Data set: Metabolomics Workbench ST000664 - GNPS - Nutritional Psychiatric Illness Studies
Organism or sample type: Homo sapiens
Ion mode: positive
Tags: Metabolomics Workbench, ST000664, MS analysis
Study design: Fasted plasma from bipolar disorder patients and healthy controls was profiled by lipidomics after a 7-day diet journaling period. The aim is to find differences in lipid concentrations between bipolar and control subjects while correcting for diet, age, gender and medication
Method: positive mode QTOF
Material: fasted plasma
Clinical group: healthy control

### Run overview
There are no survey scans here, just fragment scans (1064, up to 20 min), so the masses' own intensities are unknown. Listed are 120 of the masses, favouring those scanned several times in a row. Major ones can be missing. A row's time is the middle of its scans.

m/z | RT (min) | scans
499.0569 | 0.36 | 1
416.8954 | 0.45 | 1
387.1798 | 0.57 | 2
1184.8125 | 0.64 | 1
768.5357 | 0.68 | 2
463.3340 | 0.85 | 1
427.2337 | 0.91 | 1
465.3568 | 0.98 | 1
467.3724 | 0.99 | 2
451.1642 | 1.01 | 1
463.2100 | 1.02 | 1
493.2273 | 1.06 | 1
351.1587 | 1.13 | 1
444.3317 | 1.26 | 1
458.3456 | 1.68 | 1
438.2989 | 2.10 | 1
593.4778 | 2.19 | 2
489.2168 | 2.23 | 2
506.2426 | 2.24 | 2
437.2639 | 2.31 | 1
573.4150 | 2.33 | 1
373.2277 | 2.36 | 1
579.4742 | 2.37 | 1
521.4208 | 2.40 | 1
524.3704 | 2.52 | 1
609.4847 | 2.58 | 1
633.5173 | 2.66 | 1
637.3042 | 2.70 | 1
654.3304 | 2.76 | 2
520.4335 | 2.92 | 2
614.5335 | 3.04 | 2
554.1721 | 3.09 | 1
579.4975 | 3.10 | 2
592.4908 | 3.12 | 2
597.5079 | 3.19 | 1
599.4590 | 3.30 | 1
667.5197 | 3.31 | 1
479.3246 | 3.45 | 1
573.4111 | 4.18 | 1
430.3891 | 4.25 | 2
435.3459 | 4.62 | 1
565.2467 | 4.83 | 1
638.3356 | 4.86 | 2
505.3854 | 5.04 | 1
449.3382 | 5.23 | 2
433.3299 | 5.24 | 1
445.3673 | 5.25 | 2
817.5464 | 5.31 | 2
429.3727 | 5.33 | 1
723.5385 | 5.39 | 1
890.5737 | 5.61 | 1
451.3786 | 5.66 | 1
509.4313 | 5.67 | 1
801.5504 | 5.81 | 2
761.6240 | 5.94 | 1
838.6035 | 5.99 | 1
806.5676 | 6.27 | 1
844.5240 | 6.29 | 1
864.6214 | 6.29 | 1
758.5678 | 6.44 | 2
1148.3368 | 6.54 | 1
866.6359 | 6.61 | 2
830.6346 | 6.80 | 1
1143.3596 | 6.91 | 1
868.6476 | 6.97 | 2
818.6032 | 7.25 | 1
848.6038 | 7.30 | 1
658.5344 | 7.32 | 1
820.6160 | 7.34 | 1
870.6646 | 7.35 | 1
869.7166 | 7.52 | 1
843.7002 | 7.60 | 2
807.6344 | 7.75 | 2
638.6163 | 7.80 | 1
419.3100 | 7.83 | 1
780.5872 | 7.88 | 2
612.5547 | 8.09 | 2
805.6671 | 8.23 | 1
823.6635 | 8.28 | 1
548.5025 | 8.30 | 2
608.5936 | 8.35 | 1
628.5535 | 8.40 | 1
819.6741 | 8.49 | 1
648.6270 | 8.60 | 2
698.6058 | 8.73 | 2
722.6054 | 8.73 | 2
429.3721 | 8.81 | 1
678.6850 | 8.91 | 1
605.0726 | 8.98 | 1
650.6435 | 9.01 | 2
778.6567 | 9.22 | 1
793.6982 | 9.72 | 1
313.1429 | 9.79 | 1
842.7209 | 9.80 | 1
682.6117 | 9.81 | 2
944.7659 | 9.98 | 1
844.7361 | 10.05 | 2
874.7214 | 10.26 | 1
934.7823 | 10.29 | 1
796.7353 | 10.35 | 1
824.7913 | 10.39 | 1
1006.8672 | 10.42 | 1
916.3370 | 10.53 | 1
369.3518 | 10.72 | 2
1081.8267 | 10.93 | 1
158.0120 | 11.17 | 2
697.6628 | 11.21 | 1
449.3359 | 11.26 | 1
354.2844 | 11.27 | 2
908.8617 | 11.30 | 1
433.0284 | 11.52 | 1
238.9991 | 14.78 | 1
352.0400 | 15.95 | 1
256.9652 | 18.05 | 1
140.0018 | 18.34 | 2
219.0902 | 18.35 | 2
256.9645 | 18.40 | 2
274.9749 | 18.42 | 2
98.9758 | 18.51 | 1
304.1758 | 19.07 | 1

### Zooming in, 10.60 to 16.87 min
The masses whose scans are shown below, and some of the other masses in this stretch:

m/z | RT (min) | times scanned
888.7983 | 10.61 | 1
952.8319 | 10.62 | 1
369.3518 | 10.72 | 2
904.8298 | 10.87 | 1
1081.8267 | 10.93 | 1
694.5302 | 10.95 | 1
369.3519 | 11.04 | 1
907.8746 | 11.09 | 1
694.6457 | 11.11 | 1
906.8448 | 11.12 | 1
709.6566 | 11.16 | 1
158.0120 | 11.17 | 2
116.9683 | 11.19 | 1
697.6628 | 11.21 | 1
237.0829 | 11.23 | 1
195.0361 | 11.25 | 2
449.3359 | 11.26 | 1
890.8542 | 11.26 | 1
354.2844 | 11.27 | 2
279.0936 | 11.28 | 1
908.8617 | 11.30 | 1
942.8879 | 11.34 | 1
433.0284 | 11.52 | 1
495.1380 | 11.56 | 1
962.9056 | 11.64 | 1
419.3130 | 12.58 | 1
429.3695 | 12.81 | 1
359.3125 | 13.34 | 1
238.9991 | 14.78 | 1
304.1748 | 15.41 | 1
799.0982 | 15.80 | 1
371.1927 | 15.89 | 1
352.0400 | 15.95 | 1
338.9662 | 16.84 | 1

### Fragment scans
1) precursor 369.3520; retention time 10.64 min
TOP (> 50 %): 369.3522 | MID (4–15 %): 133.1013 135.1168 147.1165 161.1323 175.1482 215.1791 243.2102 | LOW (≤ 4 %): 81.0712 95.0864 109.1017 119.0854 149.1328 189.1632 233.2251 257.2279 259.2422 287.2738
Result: Ion formula C27H45+; adduct and structure open. Class: Steroids and steroid derivatives.
Fragment ions: m/z 95.0864 C7H11+; m/z 109.1017 C8H13+; m/z 119.0854 C9H11+; m/z 133.1013 C10H13+; m/z 135.1168 C10H15+; m/z 147.1165 C11H15+; m/z 149.1328 C11H17+; m/z 161.1323 C12H17+; m/z 175.1482 C13H19+; m/z 189.1632 C14H21+; m/z 215.1791 C16H23+; m/z 243.2102 C18H27+; m/z 257.2279 C19H29+; m/z 259.2422 C19H31+; m/z 287.2738 C21H35+ (loss of C6H10); m/z 369.3522 C27H45+ (precursor)

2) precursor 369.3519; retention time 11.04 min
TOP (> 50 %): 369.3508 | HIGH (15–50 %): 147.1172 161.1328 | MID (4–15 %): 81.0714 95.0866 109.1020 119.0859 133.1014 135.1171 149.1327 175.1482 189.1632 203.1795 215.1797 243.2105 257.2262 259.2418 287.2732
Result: Ion formula C27H45+; adduct and structure open. Class: Steroids and steroid derivatives.
Fragment ions: m/z 95.0866 C7H11+; m/z 109.1020 C8H13+; m/z 119.0859 C9H11+; m/z 133.1014 C10H13+; m/z 135.1171 C10H15+; m/z 147.1172 C11H15+; m/z 149.1327 C11H17+; m/z 161.1328 C12H17+; m/z 175.1482 C13H19+; m/z 189.1632 C14H21+; m/z 203.1795 C15H23+; m/z 215.1797 C16H23+; m/z 243.2105 C18H27+; m/z 257.2262 C19H29+; m/z 259.2418 C19H31+; m/z 287.2732 C21H35+ (loss of C6H10); m/z 369.3508 C27H45+ (precursor)

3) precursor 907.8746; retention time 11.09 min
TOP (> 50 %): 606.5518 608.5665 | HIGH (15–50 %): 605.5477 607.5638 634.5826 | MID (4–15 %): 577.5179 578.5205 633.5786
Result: Best ion formula, uncertain: C57H115N2O5+. Another ion of the same compound would help confirm this.

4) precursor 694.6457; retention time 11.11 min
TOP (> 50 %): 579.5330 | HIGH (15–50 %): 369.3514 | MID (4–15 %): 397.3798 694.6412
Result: Ion formula C47H84NO2+; adduct and structure open. A better scan would help confirm this.

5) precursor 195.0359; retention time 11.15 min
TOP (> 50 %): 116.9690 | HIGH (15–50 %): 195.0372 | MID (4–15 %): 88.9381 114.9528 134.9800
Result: Likely inorganic or metal-containing ion.

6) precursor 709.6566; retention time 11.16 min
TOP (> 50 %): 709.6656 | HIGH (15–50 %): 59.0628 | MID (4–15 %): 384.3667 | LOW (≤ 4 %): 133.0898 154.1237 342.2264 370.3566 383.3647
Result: Best ion formula, uncertain: C47H85N2O2+. Another ion of the same compound would help confirm this.

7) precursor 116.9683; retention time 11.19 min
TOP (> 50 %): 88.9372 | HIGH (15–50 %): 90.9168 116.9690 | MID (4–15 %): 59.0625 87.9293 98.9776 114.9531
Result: Likely inorganic or metal-containing ion.

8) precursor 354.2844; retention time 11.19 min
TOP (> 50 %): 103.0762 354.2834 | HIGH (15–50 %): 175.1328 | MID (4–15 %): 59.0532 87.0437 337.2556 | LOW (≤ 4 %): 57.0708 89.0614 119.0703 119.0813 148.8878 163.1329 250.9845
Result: [M+NH4]+ of C17H36O6; a weak lead is CCCCOCCOCCOCOCCOCCOCCCC or something close to it. Class: Organooxygen compounds.
Possible structures for C17H36O6 [M+NH4]+ (probability): 0.39 CCCCOCCOCCOCOCCOCCOCCCC; 0.61 none of these
Fragment ions: m/z 57.0708 C4H9+; m/z 87.0437 C4H7O2+; m/z 103.0762 C5H11O2+; m/z 119.0703 C5H11O3+; m/z 163.1329 C8H19O3+; m/z 175.1328 C9H19O3+; m/z 354.2834 C17H40NO6+ (precursor)

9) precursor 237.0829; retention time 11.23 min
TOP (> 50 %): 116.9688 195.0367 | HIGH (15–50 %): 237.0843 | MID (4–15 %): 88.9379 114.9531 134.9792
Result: Likely inorganic or metal-containing ion.

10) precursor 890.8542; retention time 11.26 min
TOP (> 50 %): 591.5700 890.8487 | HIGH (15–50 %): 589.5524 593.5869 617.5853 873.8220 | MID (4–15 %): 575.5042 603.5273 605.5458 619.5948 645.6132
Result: No confident formula. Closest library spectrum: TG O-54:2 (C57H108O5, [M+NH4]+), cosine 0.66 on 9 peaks; too weak to name it.

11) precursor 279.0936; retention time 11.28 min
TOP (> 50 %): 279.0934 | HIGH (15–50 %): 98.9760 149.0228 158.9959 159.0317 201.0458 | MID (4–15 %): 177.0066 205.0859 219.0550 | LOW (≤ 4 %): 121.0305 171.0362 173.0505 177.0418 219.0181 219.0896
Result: Triphenylphosphine oxide, O=P(c1ccccc1)(c1ccccc1)c1ccccc1 or a close isomer (C18H15OP, [M+H]+).

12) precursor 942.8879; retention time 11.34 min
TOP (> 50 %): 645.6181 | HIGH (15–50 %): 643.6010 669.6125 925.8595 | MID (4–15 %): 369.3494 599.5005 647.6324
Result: Best ion formula, uncertain: C61H116NO5+.
Fragment ions: m/z 643.6010 C43H79O3+; m/z 645.6181 C43H81O3+; m/z 647.6324 C43H83O3+; m/z 925.8595 C61H113O5+ (loss of NH3)

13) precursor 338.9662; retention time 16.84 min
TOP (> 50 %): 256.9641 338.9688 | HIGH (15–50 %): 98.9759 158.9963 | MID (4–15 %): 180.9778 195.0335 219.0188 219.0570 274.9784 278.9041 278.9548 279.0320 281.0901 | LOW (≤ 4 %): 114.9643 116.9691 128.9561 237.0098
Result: Likely inorganic or metal-containing ion.

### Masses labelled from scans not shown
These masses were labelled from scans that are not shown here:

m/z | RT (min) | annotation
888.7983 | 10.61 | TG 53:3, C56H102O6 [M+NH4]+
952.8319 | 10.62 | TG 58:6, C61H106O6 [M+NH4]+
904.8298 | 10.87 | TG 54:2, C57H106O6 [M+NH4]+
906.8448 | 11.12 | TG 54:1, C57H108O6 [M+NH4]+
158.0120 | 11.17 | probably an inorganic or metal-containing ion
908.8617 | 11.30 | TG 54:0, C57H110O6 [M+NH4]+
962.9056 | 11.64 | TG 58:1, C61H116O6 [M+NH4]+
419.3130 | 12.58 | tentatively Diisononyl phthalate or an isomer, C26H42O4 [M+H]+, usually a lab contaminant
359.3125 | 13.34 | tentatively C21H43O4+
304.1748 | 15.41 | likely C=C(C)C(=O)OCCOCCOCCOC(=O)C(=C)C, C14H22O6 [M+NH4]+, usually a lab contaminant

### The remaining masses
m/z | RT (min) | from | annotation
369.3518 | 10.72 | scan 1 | C27H45+
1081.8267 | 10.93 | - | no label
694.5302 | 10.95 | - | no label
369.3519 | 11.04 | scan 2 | C27H45+
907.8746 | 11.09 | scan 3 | tentatively C57H115N2O5+
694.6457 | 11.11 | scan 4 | probably C47H84NO2+
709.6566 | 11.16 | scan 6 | tentatively C47H85N2O2+
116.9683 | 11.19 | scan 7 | probably an inorganic or metal-containing ion
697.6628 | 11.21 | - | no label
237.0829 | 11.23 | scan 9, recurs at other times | probably an inorganic or metal-containing ion (perhaps background, or a peak's tail)
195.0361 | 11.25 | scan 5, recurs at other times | probably an inorganic or metal-containing ion (perhaps background, or a peak's tail)
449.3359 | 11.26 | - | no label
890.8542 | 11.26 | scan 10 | no label
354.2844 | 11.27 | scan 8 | tentatively CCCCOCCOCCOCOCCOCCOCCCC or an isomer, C17H36O6 [M+NH4]+, usually a lab contaminant
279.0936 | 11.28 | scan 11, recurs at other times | likely Triphenylphosphine oxide or an isomer, C18H15OP [M+H]+, usually a lab contaminant (perhaps background, or a peak's tail)
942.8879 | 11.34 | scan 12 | tentatively C61H116NO5+
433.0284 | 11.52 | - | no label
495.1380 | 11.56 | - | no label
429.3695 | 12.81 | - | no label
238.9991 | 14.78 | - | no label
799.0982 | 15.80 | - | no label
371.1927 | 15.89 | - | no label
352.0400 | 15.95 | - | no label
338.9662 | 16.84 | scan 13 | probably an inorganic or metal-containing ion